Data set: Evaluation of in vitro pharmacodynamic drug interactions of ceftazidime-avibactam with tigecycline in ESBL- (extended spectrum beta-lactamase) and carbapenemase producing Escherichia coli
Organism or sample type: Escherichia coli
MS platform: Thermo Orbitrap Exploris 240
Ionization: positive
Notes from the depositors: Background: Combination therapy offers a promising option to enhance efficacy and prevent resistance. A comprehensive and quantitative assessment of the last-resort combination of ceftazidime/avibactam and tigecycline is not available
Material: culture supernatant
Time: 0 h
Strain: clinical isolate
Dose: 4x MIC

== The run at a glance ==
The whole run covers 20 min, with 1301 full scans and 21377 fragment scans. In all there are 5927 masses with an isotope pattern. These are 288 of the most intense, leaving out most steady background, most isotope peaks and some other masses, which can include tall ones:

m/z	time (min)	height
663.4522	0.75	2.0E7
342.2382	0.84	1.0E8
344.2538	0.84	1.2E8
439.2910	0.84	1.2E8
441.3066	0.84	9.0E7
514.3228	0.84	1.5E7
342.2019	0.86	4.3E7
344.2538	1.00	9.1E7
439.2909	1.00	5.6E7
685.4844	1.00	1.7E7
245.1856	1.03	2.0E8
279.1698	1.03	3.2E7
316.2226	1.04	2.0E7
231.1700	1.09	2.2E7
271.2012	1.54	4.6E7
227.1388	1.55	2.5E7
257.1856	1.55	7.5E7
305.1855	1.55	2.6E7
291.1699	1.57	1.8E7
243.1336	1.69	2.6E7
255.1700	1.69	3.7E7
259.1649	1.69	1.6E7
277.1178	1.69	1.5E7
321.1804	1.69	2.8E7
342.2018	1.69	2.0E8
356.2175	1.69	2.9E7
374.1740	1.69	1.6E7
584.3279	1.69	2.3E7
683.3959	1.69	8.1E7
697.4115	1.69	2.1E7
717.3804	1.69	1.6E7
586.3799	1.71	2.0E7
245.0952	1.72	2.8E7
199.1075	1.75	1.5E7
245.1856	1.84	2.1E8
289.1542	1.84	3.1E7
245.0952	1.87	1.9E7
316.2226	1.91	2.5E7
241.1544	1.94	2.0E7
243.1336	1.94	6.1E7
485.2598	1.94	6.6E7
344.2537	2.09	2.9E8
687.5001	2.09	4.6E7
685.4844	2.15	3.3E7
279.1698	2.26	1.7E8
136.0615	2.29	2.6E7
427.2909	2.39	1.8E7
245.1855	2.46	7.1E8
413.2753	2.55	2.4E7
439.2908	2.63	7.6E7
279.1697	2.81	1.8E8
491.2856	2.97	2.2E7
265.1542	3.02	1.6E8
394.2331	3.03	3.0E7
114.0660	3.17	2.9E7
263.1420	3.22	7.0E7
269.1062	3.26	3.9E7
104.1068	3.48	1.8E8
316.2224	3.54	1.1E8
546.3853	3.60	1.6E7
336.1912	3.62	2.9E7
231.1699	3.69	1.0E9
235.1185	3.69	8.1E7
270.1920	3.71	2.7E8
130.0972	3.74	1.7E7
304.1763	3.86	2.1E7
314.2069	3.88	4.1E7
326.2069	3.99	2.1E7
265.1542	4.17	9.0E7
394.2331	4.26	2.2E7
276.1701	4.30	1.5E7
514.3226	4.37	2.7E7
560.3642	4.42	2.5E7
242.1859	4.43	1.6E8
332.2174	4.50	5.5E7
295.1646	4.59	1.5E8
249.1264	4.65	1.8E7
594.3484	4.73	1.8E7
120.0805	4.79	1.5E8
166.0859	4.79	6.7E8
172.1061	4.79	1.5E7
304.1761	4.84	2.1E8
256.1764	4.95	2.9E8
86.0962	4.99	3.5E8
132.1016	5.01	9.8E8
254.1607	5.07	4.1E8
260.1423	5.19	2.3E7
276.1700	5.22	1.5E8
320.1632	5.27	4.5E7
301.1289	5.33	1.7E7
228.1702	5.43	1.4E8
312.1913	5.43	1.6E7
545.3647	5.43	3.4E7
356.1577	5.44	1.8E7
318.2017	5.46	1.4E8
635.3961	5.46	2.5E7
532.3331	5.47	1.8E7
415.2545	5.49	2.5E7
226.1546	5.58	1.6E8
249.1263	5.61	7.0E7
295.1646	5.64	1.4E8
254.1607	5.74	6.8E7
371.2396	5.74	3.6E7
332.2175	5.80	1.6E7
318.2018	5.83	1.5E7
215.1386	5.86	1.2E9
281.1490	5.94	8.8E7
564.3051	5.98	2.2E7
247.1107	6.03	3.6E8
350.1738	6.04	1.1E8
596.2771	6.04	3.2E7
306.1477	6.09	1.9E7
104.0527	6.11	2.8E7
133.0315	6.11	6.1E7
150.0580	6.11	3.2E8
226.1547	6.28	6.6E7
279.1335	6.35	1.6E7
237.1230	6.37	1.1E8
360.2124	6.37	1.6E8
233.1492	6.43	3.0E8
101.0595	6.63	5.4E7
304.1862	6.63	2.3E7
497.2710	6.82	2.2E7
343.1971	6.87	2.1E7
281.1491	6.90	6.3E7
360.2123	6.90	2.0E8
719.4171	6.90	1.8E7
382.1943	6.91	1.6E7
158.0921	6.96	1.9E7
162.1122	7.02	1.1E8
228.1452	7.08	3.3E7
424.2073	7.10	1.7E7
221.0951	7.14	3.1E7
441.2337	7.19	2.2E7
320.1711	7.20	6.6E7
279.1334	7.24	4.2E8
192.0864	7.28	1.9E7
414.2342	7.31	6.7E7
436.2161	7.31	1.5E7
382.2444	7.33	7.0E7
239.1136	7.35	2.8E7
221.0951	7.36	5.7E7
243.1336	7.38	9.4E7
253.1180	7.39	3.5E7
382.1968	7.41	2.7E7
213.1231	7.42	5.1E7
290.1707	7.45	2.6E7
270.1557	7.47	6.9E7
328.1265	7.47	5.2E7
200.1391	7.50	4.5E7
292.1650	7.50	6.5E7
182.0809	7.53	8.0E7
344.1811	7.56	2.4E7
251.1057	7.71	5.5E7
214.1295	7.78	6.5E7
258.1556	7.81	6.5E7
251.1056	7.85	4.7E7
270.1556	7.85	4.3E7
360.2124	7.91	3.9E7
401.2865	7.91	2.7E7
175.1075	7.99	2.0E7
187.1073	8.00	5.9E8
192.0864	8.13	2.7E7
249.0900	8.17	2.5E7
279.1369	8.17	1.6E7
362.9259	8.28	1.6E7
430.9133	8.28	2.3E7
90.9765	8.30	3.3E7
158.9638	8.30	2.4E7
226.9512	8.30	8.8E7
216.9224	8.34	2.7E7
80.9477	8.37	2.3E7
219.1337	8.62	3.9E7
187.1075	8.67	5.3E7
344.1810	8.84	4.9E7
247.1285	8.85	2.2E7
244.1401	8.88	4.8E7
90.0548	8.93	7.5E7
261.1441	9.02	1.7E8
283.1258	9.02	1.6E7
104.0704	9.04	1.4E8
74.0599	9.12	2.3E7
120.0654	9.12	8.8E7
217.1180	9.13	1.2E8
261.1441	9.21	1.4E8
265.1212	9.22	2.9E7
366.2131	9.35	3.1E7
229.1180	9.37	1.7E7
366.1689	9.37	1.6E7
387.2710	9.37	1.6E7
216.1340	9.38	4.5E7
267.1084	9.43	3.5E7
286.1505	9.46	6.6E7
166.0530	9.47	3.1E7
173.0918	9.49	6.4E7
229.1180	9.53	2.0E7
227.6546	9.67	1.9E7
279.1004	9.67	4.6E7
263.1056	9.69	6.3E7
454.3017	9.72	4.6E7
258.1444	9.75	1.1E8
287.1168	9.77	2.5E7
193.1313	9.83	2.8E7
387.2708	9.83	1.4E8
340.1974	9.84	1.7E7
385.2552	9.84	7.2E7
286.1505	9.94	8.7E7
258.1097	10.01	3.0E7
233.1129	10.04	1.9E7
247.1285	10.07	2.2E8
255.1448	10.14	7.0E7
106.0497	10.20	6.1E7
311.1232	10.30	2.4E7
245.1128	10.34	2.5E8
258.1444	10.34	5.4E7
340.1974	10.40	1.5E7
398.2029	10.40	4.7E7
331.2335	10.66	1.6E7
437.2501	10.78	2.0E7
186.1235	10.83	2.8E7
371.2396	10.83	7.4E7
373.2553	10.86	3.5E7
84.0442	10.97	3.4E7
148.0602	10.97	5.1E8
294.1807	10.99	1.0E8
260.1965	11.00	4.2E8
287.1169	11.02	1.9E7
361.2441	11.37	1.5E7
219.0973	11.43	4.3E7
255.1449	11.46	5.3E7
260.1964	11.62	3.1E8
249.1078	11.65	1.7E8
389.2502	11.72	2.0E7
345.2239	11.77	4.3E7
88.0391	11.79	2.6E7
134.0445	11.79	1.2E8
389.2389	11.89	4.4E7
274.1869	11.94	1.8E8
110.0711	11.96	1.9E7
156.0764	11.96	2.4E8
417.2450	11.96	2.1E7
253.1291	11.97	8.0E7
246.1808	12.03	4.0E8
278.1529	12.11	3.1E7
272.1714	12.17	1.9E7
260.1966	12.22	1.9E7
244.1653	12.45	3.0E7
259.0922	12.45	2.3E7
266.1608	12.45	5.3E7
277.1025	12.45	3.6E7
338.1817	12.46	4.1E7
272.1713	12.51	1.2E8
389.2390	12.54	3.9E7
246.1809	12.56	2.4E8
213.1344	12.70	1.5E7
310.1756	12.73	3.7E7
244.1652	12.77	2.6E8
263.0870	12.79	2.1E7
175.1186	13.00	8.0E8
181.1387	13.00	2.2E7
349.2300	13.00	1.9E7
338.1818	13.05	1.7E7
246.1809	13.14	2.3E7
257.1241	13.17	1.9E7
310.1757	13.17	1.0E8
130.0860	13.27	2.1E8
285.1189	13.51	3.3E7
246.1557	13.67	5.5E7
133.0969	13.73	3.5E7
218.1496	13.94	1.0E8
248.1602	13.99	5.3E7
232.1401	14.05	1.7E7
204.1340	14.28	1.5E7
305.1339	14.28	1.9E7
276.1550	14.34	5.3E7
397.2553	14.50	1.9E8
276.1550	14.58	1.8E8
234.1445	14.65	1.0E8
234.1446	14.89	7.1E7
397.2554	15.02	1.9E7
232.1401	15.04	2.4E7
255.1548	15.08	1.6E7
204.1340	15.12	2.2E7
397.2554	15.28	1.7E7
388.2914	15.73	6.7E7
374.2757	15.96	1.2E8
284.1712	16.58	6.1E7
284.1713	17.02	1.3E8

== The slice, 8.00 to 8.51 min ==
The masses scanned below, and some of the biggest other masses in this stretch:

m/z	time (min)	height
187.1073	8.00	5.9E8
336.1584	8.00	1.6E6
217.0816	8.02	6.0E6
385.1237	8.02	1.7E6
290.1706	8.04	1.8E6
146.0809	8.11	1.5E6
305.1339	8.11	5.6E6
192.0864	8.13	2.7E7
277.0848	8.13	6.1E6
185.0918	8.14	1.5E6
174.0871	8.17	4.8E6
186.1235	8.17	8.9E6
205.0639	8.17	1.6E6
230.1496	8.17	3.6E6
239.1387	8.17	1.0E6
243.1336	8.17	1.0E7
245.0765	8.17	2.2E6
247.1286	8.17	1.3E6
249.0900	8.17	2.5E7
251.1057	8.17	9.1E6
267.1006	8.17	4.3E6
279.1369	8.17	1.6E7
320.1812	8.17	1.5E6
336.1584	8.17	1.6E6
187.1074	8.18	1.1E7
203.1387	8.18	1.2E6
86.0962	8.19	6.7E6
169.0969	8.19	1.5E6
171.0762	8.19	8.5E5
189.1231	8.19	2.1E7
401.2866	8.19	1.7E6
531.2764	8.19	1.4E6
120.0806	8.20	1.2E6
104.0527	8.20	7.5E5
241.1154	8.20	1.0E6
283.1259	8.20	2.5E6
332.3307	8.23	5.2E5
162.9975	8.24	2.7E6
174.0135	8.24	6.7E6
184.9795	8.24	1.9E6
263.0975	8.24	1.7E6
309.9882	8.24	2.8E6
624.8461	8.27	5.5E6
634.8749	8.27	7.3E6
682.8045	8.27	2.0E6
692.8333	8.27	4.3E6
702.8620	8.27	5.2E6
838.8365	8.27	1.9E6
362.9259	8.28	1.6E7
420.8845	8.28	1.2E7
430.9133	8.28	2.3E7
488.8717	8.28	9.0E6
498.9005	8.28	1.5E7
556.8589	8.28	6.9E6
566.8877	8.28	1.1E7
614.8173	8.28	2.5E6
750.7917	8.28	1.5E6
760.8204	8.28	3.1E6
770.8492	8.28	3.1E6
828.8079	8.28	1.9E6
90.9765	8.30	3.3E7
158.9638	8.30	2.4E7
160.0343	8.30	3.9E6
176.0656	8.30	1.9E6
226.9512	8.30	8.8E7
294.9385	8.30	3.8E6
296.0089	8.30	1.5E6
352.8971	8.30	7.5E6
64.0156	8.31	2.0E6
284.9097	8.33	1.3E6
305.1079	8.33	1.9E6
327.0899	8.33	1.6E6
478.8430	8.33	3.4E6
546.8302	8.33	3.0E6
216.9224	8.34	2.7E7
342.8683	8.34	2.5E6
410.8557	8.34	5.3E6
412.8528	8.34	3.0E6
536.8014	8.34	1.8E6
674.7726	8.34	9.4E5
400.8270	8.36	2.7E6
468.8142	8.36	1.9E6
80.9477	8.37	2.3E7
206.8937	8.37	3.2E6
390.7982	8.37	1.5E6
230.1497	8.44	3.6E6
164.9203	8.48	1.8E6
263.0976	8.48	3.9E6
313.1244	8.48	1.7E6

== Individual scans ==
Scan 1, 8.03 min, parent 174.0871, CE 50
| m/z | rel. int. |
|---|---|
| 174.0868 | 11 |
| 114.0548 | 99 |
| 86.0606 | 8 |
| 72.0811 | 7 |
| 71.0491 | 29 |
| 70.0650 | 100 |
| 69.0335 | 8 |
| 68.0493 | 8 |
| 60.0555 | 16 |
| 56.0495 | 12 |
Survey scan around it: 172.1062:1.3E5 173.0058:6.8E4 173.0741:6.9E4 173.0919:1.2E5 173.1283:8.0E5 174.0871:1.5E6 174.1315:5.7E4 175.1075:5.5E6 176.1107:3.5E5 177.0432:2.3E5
Likely formula C6H11N3O3 ([M+H]+, ion C6H12N3O3+). Estimated probability 0.85. Class: Carboxylic acids and derivatives.
Ranked candidates for C6H11N3O3 [M+H]+: 2-oxoarginine, N=C(N)NCCCC(=O)C(=O)O: 0.48; 5-(hydrazinylmethylideneamino)-2-oxopentanoic acid, NN=CNCCCC(=O)C(=O)O: 0.04; other: 0.48
Fragment ions: 56.0495: C3H6N+ loss of C3H6N2O3; 68.0493: C4H6N+ loss of C2H6N2O3; 69.0335: C4H5O+ loss of C2H7N3O2; 70.0650: C4H8N+ loss of C2H4N2O3; 71.0491: C4H7O+ loss of C2H5N3O2; 72.0811: C4H10N+ loss of C2H2N2O3; 86.0606: C4H8NO+ loss of C2H4N2O2; 114.0548: C5H8NO2+ loss of CH4N2O; 174.0868: C6H12N3O3+ precursor

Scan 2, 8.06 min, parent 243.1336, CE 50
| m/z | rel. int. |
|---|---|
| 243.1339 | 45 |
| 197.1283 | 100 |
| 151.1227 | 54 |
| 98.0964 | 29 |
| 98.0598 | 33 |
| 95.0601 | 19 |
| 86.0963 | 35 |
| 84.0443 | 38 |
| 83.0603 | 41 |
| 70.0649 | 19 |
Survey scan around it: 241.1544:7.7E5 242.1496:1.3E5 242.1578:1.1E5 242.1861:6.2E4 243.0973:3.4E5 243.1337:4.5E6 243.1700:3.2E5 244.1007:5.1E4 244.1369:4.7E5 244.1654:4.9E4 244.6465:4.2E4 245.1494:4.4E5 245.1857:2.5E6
The ion is C11H19N2O4+. Estimated probability 1.00. Class: Carboxylic acids and derivatives. May be an in-source fragment.
Fragment ions: 70.0649: C4H8N+ loss of C7H11NO4; 83.0603: C4H7N2+ loss of C7H12O4; 84.0443: C4H6NO+ loss of C7H13NO3; 86.0963: C5H12N+ loss of C6H7NO4; 95.0601: C5H7N2+ loss of C6H12O4; 98.0598: C5H8NO+ loss of C6H11NO3; 98.0964: C6H12N+ loss of C5H7NO4; 151.1227: C9H15N2+ loss of C2H4O4; 197.1283: C10H17N2O2+ loss of CH2O2; 243.1339: C11H19N2O4+ precursor

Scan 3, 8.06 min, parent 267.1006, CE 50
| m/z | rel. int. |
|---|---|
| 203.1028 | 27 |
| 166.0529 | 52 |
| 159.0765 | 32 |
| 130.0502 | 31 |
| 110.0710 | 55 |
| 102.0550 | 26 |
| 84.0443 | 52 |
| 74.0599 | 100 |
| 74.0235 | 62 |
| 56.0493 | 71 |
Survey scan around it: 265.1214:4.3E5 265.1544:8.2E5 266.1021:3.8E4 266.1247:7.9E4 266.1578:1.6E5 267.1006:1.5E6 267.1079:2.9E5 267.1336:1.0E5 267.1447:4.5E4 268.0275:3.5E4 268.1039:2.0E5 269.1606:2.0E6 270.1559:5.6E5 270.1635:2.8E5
Likely formula C9H18N2O5S ([M+H]+, ion C9H19N2O5S+). Estimated probability 0.90. Class: Carboxylic acids and derivatives.
Fragment ions: 56.0493: C3H6N+; 74.0235: C2H4NO2+ loss of C7H15NO3S; 74.0599: C3H8NO+ loss of C6H11NO4S; 84.0443: C4H6NO+ loss of C5H13NO4S; 102.0550: C4H8NO2+ loss of C5H11NO3S; 130.0502: C5H8NO3+ loss of C4H11NO2S; 159.0765: C6H11N2O3+ loss of C3H8O2S; 166.0529: C5H12NO3S+ loss of C4H7NO2; 203.1028: C8H15N2O4+ loss of CH4OS

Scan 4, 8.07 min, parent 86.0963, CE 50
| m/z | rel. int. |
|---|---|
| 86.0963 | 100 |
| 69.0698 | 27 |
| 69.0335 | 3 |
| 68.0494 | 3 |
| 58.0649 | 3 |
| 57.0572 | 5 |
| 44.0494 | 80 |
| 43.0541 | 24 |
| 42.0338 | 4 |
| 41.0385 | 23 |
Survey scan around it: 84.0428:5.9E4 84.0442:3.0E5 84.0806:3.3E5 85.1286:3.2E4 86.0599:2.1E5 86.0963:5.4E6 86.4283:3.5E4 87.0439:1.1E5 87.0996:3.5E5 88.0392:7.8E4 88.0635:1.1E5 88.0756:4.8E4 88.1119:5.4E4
The ion is C5H12N+. May be an in-source fragment. Estimated probability 1.00.
Fragment ions: 41.0385: C3H5+ loss of C2H7N; 42.0338: C2H4N+ loss of C3H8; 43.0541: C3H7+ loss of C2H5N; 44.0494: C2H6N+ loss of C3H6; 58.0649: C3H8N+ loss of C2H4; 69.0698: C5H9+ loss of NH3; 86.0963: C5H12N+ precursor

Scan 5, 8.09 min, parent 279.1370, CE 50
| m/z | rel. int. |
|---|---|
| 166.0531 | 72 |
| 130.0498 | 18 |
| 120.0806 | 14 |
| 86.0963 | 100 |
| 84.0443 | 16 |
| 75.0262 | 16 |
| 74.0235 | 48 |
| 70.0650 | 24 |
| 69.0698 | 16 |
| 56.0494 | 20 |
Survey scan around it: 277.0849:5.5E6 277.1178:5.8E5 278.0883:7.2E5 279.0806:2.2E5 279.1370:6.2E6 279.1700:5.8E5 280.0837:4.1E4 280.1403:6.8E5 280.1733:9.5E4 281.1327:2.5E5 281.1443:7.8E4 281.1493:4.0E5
Likely formula C11H22N2O4S ([M+H]+, ion C11H23N2O4S+). Estimated probability 1.00. Class: Carboxylic acids and derivatives.
Ranked candidates for C11H22N2O4S [M+H]+: Ile-Met(O), CCC(C)C(N)C(=O)NC(CC[S+](C)[O-])C(=O)O: 0.32; CC(C)CC(N)C(=O)NC(CCS(C)=O)C(=O)O: 0.09; other: 0.59
Fragment ions: 56.0494: C3H6N+; 69.0698: C5H9+; 70.0650: C4H8N+; 74.0235: C2H4NO2+; 84.0443: C4H6NO+ loss of C7H17NO3S; 86.0963: C5H12N+ loss of C6H11NO4S; 120.0806: C8H10N+; 130.0498: C5H8NO3+ loss of C6H15NOS; 166.0531: C5H12NO3S+ loss of C6H11NO

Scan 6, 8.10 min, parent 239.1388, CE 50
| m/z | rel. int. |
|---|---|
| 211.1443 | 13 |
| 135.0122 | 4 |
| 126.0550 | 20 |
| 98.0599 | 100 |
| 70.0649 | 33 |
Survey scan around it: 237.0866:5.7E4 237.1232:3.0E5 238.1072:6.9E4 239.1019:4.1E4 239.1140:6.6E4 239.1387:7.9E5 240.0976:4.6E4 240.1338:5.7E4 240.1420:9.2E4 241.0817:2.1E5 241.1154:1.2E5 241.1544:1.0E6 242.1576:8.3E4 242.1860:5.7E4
The ion is C12H19N2O3+. Estimated probability 0.99.
Ranked candidates for C12H18N2O3 [M+H]+: O=C1CCCN1CC(=O)N1CC(O)(C2CC2)C1: 0.14; other: 0.86
Fragment ions: 70.0649: C4H8N+ loss of C8H11NO3; 98.0599: C5H8NO+ loss of C7H11NO2; 126.0550: C6H8NO2+ loss of C6H11NO; 211.1443: C11H19N2O2+ loss of CO

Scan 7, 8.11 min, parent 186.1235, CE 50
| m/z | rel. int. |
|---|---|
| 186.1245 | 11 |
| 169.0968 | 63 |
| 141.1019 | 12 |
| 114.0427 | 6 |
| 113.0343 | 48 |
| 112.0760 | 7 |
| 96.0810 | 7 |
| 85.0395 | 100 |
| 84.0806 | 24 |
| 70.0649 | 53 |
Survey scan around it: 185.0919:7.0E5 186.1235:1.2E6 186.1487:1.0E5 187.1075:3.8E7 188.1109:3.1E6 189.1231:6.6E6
The ion is C8H16N3O2+. Estimated probability 0.99. Class: Carboxylic acids and derivatives.
Ranked candidates for C8H15N3O2 [M+H]+: NCCCCC1NC(=O)CNC1=O: 0.34; other: 0.66
Fragment ions: 70.0649: C4H8N+ loss of C4H8N2O2; 84.0806: C5H10N+ loss of C3H6N2O2; 85.0395: C3H5N2O+ loss of C5H11NO; 96.0810: C6H10N+ loss of C2H6N2O2; 112.0760: C6H10NO+ loss of C2H6N2O; 113.0343: C4H5N2O2+ loss of C4H11N; 141.1019: C7H13N2O+ loss of CH3NO; 169.0968: C8H13N2O2+ loss of NH3; 186.1245: C8H16N3O2+ precursor

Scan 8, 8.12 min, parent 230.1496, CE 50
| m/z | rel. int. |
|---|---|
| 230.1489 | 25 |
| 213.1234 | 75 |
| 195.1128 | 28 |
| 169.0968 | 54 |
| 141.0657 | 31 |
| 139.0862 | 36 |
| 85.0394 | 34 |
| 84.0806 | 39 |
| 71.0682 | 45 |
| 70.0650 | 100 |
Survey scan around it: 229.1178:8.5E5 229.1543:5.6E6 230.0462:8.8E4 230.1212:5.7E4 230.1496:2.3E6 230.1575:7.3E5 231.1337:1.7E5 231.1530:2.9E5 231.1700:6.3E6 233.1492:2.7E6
Ion formula probably C10H20N3O3+. Estimated probability 0.52.
Fragment ions: 70.0650: C4H8N+ loss of C6H12N2O3; 84.0806: C5H10N+ loss of C5H10N2O3; 85.0394: C3H5N2O+ loss of C7H15NO2; 139.0862: C7H11N2O+ loss of C3H9NO2; 141.0657: C6H9N2O2+ loss of C4H11NO; 169.0968: C8H13N2O2+ loss of C2H7NO; 195.1128: C10H15N2O2+ loss of H2O + NH3; 213.1234: C10H17N2O3+ loss of NH3; 230.1489: C10H20N3O3+ precursor

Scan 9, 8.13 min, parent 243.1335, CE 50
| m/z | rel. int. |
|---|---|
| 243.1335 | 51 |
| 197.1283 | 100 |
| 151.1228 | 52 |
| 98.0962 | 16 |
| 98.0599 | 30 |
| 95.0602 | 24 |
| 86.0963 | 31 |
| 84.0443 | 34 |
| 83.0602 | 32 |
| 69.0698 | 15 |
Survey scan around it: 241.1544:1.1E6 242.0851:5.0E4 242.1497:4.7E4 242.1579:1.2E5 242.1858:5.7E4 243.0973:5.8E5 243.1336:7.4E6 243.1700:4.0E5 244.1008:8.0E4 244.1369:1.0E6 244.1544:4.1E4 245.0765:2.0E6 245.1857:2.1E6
The ion is C11H19N2O4+. Estimated probability 1.00. Class: Carboxylic acids and derivatives. May be an in-source fragment.
Fragment ions: 69.0698: C5H9+ loss of C6H10N2O4; 83.0602: C4H7N2+ loss of C7H12O4; 84.0443: C4H6NO+ loss of C7H13NO3; 86.0963: C5H12N+ loss of C6H7NO4; 95.0602: C5H7N2+ loss of C6H12O4; 98.0599: C5H8NO+ loss of C6H11NO3; 98.0962: C6H12N+ loss of C5H7NO4; 151.1228: C9H15N2+ loss of C2H4O4; 197.1283: C10H17N2O2+ loss of CH2O2; 243.1335: C11H19N2O4+ precursor

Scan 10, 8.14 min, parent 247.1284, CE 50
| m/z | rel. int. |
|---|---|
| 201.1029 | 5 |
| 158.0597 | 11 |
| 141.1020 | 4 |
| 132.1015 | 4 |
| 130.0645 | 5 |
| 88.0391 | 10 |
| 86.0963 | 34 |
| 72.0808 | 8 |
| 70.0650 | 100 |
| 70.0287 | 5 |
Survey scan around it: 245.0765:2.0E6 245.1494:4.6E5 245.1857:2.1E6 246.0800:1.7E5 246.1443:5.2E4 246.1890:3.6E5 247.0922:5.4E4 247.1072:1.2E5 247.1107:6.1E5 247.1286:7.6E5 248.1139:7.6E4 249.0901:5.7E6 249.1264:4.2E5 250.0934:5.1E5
Likely formula C10H18N2O5 ([M+H]+, ion C10H19N2O5+). Estimated probability 0.98. Class: Carboxylic acids and derivatives.
Ranked candidates for C10H18N2O5 [M+H]+: Ile-Asp, CCC(C)C(N)C(=O)NC(CC(=O)O)C(=O)O: 0.10; Leu-Asp, CC(C)CC(N)C(=O)NC(CC(=O)O)C(=O)O: 0.04; beta-Aspartylleucine, CC(C)CC(NC(=O)CC(N)C(=O)O)C(=O)O: 0.04; other: 0.82
Fragment ions: 70.0287: C3H4NO+ loss of C7H15NO4; 70.0650: C4H8N+ loss of C6H11NO5; 72.0808: C4H10N+ loss of C6H9NO5; 86.0963: C5H12N+ loss of C5H7NO5; 88.0391: C3H6NO2+ loss of C7H13NO3; 130.0645: C9H8N+; 132.1015: C6H14NO2+ loss of C4H5NO3; 141.1020: C7H13N2O+ loss of C3H6O4; 158.0597: C10H8NO+

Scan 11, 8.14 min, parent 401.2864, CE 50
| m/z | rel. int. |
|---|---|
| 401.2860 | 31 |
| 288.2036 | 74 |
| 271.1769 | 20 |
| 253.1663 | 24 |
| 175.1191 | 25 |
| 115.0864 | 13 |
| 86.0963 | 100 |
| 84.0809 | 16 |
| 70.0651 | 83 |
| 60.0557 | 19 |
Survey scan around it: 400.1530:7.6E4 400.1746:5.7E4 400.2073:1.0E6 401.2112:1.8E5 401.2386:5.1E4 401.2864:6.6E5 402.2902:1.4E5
[M+H]+ of C18H36N6O4: isoleucylleucylarginine, CCC(C)C(N)C(=O)NC(CC(C)C)C(=O)NC(CCCN=C(N)N)C(=O)O, or an isomer much like it. Estimated probability 0.94. Class: Polypeptides.
Fragment ions: 70.0651: C4H8N+; 84.0809: C5H10N+; 86.0963: C5H12N+; 115.0864: C5H11N2O+; 175.1191: C6H15N4O2+; 253.1663: C12H21N4O2+ loss of C6H16N2O2; 271.1769: C12H23N4O3+ loss of C6H14N2O; 401.2860: C18H37N6O4+ precursor

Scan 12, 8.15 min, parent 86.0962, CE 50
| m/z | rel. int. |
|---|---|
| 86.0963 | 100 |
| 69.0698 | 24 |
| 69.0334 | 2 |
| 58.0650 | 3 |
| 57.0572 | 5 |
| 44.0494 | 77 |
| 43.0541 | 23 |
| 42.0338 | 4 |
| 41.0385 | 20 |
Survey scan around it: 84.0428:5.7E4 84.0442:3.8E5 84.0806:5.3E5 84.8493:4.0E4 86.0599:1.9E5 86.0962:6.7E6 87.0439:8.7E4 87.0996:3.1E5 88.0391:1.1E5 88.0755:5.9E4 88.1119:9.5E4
The ion is C5H12N+. May be an in-source fragment. Estimated probability 1.00.
Fragment ions: 41.0385: C3H5+ loss of C2H7N; 42.0338: C2H4N+ loss of C3H8; 43.0541: C3H7+ loss of C2H5N; 44.0494: C2H6N+ loss of C3H6; 69.0698: C5H9+ loss of NH3; 86.0963: C5H12N+ precursor

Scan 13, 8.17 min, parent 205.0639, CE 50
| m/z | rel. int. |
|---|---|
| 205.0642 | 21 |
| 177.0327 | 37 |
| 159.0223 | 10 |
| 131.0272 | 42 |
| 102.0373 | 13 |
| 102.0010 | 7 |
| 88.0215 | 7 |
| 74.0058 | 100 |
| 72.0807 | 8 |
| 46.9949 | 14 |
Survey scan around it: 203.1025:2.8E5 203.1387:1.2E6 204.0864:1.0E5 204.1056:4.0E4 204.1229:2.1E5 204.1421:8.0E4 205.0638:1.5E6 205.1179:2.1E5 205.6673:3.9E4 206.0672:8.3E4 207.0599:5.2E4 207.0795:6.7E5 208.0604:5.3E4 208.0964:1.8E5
The ion is C7H13N2O3S+. Estimated probability 0.97. Class: Carboxylic acids and derivatives.
Fragment ions: 46.9949: CH3S+ loss of C6H10N2O3; 72.0807: C4H10N+ loss of C3H3NO3S; 74.0058: C2H4NS+ loss of C5H9NO3; 88.0215: C3H6NS+ loss of C4H7NO3; 102.0010: C3H4NOS+ loss of C4H9NO2; 102.0373: C4H8NS+ loss of C3H5NO3; 131.0272: C4H7N2OS+ loss of C3H6O2; 159.0223: C5H7N2O2S+ loss of C2H6O; 177.0327: C5H9N2O3S+ loss of C2H4; 205.0642: C7H13N2O3S+ precursor

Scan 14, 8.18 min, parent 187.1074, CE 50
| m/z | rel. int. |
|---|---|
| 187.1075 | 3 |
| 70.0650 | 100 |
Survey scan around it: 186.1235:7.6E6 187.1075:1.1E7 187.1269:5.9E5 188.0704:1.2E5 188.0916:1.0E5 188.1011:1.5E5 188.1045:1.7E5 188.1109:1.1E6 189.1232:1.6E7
Likely formula C8H14N2O3 ([M+H]+, ion C8H15N2O3+). Estimated probability 0.98. Class: Carboxylic acids and derivatives.
Ranked candidates for C8H14N2O3 [M+H]+: Alanyl-proline, CC(N)C(=O)N1CCCC1C(=O)O: 0.37; other: 0.63
Fragment ions: 70.0650: C4H8N+ loss of C4H7NO3; 187.1075: C8H15N2O3+ precursor

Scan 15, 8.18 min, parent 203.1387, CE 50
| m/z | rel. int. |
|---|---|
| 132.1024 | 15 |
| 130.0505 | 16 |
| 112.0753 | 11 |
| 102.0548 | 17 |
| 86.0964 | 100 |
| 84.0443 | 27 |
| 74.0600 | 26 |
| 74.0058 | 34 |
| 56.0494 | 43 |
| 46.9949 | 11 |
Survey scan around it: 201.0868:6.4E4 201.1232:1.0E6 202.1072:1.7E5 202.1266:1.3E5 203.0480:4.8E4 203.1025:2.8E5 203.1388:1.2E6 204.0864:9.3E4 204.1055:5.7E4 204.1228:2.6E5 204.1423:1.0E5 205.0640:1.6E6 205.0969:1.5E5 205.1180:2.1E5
Likely formula C9H18N2O3 ([M+H]+, ion C9H19N2O3+). Estimated probability 0.94. Class: Carboxylic acids and derivatives.
Fragment ions: 56.0494: C3H6N+ loss of C6H13NO3; 74.0600: C3H8NO+ loss of C6H11NO2; 84.0443: C4H6NO+ loss of C5H13NO2; 86.0964: C5H12N+ loss of C4H7NO3; 102.0548: C4H8NO2+ loss of C5H11NO; 112.0753: C6H10NO+ loss of C3H9NO2; 130.0505: C5H8NO3+ loss of C4H11N; 132.1024: C6H14NO2+ loss of C3H5NO

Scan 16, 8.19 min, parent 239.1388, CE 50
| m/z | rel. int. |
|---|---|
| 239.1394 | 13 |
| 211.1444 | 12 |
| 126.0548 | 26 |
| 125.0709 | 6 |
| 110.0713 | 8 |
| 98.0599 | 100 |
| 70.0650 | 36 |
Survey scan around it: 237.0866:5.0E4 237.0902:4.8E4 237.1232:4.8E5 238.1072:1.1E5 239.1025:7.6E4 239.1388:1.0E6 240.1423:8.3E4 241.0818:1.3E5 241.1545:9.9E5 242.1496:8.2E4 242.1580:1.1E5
The ion is C12H19N2O3+. Estimated probability 0.99.
Ranked candidates for C12H18N2O3 [M+H]+: O=C1CCCN1CC(=O)N1CC(O)(C2CC2)C1: 0.14; other: 0.86
Fragment ions: 70.0650: C4H8N+ loss of C8H11NO3; 98.0599: C5H8NO+ loss of C7H11NO2; 125.0709: C6H9N2O+ loss of C6H10O2; 126.0548: C6H8NO2+ loss of C6H11NO; 211.1444: C11H19N2O2+ loss of CO; 239.1394: C12H19N2O3+ precursor

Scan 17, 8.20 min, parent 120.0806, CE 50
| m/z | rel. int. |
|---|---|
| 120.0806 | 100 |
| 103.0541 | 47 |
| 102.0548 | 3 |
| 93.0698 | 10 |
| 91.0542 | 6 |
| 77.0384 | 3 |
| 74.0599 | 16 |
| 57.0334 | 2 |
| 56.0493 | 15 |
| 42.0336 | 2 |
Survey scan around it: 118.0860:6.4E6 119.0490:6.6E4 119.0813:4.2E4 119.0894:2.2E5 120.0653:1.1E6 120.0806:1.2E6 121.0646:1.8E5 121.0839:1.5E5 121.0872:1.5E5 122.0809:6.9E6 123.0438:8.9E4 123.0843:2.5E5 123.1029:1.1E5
The ion is C8H10N+. May be an in-source fragment. Estimated probability 1.00.
Fragment ions: 56.0493: C3H6N+ loss of C5H4; 77.0384: C6H5+ loss of C2H5N; 91.0542: C7H7+ loss of CH3N; 93.0698: C7H9+ loss of HCN; 103.0541: C8H7+ loss of NH3; 120.0806: C8H10N+ precursor

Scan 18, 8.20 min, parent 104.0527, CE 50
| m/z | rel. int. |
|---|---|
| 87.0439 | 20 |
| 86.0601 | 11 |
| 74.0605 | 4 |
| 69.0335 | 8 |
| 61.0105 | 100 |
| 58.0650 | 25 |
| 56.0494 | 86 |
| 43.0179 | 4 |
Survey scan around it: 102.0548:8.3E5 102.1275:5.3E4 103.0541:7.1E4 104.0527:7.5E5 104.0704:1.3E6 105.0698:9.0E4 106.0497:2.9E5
The ion is C4H10NS+. May be an in-source fragment. Estimated probability 1.00.
Fragment ions: 56.0494: C3H6N+ loss of CH4S; 58.0650: C3H8N+ loss of CH2S; 61.0105: C2H5S+ loss of C2H5N

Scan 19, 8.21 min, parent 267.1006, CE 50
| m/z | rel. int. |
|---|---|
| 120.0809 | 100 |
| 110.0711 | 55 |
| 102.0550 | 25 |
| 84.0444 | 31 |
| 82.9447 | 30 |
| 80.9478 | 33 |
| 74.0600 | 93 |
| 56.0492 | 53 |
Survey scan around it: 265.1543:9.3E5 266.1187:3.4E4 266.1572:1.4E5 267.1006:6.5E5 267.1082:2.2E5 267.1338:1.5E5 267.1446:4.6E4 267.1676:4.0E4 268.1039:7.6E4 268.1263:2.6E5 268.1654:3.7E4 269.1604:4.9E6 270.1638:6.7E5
The ion is C9H19N2O5S+. Another ion of the same compound would help confirm this. Estimated probability 0.90.
Fragment ions: 56.0492: C3H6N+; 74.0600: C3H8NO+ loss of C6H11NO4S; 84.0444: C4H6NO+ loss of C5H13NO4S; 102.0550: C4H8NO2+ loss of C5H11NO3S; 120.0809: C8H10N+

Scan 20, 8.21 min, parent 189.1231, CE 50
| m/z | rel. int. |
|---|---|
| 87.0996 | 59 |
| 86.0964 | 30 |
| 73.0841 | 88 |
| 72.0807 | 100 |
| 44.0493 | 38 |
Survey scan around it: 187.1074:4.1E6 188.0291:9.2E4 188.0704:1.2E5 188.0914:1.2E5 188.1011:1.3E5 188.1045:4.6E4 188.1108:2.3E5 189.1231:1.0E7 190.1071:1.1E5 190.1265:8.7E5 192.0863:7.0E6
Likely formula C8H16N2O3 ([M+H]+, ion C8H17N2O3+). Estimated probability 0.90. Class: Carboxylic acids and derivatives.
Ranked candidates for C8H16N2O3 [M+H]+: Val-L-Ala, CC(NC(=O)C(N)C(C)C)C(=O)O: 0.15; Ala-Val, CC(N)C(=O)NC(C(=O)O)C(C)C: 0.03; other: 0.82
Fragment ions: 44.0493: C2H6N+ loss of C6H11NO3; 72.0807: C4H10N+ loss of C4H7NO3; 86.0964: C5H12N+ loss of C3H5NO3

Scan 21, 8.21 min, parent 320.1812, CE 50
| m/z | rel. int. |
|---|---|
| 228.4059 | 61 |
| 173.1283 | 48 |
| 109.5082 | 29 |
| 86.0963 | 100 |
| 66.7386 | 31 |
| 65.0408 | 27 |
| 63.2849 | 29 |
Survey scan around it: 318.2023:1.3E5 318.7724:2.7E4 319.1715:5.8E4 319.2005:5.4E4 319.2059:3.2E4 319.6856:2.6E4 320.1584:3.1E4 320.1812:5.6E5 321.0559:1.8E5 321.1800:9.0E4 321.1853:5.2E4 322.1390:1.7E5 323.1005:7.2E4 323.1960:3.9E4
The ion is C13H26N3O6+. A better scan would help confirm this. Much of the strong signal is not assigned to this ion.

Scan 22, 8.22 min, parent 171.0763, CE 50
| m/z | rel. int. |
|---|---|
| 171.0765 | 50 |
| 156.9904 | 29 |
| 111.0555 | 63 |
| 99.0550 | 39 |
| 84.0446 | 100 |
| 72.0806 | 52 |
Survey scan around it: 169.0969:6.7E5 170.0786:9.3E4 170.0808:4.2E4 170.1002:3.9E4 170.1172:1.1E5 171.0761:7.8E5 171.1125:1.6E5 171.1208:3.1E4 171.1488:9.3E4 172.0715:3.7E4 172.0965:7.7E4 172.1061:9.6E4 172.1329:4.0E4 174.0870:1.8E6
Likely formula C7H10N2O3 ([M+H]+, ion C7H11N2O3+). Estimated probability 0.91.
Ranked candidates for C7H10N2O3 [M+H]+: 3-(2-methyl-5-oxo-1,4-dihydroimidazol-4-yl)propanoic acid, CC1=NC(CCC(=O)O)C(=O)N1: 0.07; COC(=O)C1NC(=N)C=CC1O (in silico): 0.07; other: 0.86
Fragment ions: 72.0806: C4H10N+ loss of C3HNO3; 84.0446: C4H6NO+ loss of C3H5NO2; 99.0550: C4H7N2O+ loss of C3H4O2; 111.0555: C5H7N2O+ loss of C2H4O2; 171.0765: C7H11N2O3+ precursor

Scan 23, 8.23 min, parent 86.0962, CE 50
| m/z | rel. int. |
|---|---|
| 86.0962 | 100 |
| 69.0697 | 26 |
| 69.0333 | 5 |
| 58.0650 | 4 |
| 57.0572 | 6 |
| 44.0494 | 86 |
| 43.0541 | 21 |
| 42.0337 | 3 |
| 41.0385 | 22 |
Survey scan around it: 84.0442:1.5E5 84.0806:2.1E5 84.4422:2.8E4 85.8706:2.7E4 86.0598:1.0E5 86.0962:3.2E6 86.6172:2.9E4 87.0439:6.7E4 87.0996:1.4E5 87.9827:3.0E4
The ion is C5H12N+. May be an in-source fragment. Estimated probability 1.00.
Fragment ions: 41.0385: C3H5+ loss of C2H7N; 43.0541: C3H7+ loss of C2H5N; 44.0494: C2H6N+ loss of C3H6; 58.0650: C3H8N+ loss of C2H4; 69.0697: C5H9+ loss of NH3; 86.0962: C5H12N+ precursor

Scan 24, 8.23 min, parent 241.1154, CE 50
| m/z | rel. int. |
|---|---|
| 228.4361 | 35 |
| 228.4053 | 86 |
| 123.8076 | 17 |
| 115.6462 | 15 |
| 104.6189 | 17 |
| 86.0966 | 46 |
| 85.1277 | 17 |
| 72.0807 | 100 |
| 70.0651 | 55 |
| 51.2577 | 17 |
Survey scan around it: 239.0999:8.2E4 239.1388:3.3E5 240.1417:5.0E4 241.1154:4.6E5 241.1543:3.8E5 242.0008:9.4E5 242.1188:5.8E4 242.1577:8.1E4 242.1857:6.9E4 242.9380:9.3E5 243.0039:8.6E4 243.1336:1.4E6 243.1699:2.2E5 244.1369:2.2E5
The ion is C9H18N2NaO4+. Another ion of the same compound would help confirm this. Much of the strong signal is not assigned to this ion.

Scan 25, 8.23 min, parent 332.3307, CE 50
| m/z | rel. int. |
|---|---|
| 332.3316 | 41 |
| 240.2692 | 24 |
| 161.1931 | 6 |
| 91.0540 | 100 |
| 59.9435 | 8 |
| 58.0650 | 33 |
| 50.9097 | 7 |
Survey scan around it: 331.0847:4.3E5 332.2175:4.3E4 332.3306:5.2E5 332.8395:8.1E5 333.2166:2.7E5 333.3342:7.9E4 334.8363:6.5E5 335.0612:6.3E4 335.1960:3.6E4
[M]+ of C23H42N: Benzyl-dimethyl-tetradecylammonium, CCCCCCCCCCCCCC[N+](C)(C)Cc1ccccc1, or an isomer much like it. Estimated probability 0.95. Class: Benzene and substituted derivatives.
Fragment ions: 58.0650: C3H8N+; 91.0540: C7H7+; 240.2692: C16H34N+ loss of C7H8; 332.3316: C23H42N+ precursor

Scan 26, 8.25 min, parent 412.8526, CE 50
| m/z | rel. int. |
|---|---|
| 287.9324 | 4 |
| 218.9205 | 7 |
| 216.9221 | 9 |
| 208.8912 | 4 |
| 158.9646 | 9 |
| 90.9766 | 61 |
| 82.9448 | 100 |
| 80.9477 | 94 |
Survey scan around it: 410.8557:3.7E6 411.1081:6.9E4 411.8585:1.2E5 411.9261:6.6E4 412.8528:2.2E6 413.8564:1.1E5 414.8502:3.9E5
Likely inorganic or metal-containing ion. Estimated probability 0.80.

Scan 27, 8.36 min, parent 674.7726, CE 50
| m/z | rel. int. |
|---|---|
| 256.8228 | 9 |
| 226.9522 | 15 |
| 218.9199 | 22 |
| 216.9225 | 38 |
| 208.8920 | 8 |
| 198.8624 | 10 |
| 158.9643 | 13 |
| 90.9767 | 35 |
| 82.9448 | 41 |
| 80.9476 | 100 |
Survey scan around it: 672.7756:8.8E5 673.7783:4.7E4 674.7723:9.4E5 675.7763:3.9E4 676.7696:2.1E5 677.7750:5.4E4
Likely inorganic or metal-containing ion. Estimated probability 0.80.

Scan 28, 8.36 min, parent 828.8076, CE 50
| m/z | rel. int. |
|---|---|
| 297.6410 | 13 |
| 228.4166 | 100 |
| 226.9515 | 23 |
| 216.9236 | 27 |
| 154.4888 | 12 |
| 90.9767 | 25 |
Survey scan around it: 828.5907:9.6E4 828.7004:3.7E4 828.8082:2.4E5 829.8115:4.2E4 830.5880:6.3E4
Reads as salt cluster ion (C11H11O22ClNa13+). Estimated probability 0.77.

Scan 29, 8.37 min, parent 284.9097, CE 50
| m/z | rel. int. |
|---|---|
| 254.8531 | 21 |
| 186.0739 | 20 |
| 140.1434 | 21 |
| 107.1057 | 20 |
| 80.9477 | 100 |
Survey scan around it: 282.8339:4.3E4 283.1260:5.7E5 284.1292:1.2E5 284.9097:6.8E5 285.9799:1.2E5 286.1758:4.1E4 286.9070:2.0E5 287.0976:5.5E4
Reads as salt cluster ion (C3H3O6ClNa5+). A better scan would help confirm this. Estimated probability 0.93.

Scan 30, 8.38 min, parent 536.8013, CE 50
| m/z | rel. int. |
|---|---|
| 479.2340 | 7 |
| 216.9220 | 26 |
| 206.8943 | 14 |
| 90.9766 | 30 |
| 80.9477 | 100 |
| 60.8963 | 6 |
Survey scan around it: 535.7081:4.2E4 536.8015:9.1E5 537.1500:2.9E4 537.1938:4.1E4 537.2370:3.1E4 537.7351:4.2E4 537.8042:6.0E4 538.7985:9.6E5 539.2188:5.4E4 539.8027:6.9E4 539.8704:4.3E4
Likely inorganic or metal-containing ion. Estimated probability 0.80.

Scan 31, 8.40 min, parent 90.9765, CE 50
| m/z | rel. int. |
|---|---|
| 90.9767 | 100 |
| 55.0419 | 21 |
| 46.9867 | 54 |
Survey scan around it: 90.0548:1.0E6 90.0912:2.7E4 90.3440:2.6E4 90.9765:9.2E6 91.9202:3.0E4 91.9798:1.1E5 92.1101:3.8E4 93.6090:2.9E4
Likely salt cluster ion. A better scan would help confirm this. Estimated probability 0.78.

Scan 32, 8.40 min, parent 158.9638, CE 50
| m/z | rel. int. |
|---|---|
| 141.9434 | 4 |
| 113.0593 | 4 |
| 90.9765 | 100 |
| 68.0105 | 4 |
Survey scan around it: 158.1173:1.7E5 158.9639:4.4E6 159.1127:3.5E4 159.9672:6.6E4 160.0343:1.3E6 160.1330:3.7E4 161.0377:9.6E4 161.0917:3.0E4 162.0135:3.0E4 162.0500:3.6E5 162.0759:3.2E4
Likely salt cluster ion. Estimated probability 0.65.

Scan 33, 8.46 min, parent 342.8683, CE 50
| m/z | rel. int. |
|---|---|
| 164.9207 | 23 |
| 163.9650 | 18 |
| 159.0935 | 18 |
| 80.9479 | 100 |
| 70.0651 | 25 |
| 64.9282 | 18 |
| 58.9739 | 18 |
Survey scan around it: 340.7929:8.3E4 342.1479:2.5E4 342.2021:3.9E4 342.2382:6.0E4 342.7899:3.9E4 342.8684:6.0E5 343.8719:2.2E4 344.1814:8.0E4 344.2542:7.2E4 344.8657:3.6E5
Likely inorganic or metal-containing ion. Estimated probability 0.65.

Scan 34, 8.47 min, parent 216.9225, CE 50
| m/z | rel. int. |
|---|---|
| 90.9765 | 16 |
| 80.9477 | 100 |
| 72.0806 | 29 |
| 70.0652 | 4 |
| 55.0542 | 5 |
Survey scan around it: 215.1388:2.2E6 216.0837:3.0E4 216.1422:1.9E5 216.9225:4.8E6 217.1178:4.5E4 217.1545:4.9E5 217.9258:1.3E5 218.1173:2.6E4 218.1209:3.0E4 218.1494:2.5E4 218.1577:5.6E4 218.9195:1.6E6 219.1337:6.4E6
Likely inorganic or metal-containing ion. Estimated probability 0.80.

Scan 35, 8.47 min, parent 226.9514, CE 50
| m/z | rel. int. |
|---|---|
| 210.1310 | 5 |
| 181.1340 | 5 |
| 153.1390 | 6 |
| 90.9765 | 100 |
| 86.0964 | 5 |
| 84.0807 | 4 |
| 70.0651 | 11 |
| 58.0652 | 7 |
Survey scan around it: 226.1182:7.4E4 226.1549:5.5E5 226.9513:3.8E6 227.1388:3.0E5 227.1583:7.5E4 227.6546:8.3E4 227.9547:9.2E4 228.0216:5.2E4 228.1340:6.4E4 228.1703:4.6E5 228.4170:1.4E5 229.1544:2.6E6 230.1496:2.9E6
Likely salt cluster ion. A better scan would help confirm this. Estimated probability 0.95.

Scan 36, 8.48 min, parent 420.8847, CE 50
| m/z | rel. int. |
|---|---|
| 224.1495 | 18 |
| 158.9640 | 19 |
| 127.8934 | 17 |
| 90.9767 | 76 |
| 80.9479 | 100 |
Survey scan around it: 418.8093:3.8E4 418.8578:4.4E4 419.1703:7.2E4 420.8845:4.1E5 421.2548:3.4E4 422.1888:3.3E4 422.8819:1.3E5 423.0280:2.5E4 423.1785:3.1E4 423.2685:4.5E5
Likely inorganic or metal-containing ion. Estimated probability 0.65.

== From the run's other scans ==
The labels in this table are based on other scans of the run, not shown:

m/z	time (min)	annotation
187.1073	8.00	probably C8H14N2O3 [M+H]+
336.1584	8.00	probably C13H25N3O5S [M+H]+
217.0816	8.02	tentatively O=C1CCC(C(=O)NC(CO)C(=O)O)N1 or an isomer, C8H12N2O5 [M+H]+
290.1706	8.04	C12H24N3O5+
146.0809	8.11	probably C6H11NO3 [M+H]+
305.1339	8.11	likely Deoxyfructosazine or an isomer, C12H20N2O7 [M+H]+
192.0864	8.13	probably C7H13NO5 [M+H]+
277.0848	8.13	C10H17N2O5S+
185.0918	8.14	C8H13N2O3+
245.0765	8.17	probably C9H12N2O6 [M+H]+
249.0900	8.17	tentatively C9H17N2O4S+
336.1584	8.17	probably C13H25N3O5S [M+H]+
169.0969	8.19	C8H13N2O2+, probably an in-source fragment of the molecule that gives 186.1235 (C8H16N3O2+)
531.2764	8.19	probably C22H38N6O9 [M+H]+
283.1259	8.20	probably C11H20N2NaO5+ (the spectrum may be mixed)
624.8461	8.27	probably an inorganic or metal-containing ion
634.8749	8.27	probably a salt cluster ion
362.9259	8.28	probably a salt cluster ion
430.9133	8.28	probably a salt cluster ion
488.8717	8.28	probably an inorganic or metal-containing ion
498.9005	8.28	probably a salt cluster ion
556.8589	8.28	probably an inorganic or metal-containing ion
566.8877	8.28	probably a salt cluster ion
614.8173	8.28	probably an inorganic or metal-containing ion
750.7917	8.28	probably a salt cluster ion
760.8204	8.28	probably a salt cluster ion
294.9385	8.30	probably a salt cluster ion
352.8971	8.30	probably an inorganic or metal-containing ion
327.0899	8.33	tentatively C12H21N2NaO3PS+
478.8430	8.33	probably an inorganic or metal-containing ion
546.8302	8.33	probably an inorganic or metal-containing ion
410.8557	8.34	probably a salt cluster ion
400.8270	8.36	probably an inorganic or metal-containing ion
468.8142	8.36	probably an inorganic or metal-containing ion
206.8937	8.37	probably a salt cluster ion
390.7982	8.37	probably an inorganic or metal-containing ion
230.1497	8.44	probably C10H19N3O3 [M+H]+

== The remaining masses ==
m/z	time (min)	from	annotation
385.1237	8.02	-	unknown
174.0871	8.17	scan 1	probably C6H11N3O3 [M+H]+
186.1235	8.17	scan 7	C8H16N3O2+
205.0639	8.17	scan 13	C7H13N2O3S+
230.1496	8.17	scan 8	tentatively C10H20N3O3+
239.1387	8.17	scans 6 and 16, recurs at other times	C12H19N2O3+ (perhaps background, or a peak's tail)
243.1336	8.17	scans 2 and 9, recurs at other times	C11H19N2O4+ (perhaps background, or a peak's tail)
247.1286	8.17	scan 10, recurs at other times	probably C10H18N2O5 [M+H]+ (perhaps background, or a peak's tail)
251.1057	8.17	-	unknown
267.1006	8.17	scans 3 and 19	probably C9H18N2O5S [M+H]+
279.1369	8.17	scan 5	probably C11H22N2O4S [M+H]+
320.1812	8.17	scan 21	probably C13H26N3O6+ (the spectrum may be mixed)
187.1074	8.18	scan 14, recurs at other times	probably C8H14N2O3 [M+H]+ (perhaps background, or a peak's tail)
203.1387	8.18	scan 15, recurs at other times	probably C9H18N2O3 [M+H]+ (perhaps background, or a peak's tail)
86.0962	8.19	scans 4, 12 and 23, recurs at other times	C5H12N+ (perhaps background, or a peak's tail)
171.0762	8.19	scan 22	probably C7H10N2O3 [M+H]+
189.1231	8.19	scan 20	probably C8H16N2O3 [M+H]+
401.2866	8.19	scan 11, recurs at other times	isoleucylleucylarginine or an isomer, C18H36N6O4 [M+H]+ (perhaps background, or a peak's tail)
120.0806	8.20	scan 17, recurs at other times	C8H10N+ (perhaps background, or a peak's tail)
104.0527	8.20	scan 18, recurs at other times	C4H10NS+ (perhaps background, or a peak's tail)
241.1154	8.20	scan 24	probably C9H18N2NaO4+ (the spectrum may be mixed)
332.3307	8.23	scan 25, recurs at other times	Benzyl-dimethyl-tetradecylammonium or an isomer, C23H42N [M]+, usually a lab contaminant (perhaps background, or a peak's tail)
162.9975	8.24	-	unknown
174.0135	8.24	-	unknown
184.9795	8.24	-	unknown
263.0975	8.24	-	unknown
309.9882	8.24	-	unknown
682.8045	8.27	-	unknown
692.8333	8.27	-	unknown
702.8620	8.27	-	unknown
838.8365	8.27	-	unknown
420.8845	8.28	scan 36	probably an inorganic or metal-containing ion
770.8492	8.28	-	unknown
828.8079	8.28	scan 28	probably a salt cluster ion
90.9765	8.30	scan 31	probably a salt cluster ion
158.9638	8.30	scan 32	probably a salt cluster ion
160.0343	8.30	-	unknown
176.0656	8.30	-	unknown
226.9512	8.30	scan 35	probably a salt cluster ion
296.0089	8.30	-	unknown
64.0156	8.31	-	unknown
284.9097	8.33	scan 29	probably a salt cluster ion
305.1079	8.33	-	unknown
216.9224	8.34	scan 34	probably an inorganic or metal-containing ion
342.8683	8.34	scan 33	probably an inorganic or metal-containing ion
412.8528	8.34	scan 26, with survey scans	probably an isotope peak of 410.8557
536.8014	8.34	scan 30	probably an inorganic or metal-containing ion
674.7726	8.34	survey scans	probably an isotope peak of 672.7757
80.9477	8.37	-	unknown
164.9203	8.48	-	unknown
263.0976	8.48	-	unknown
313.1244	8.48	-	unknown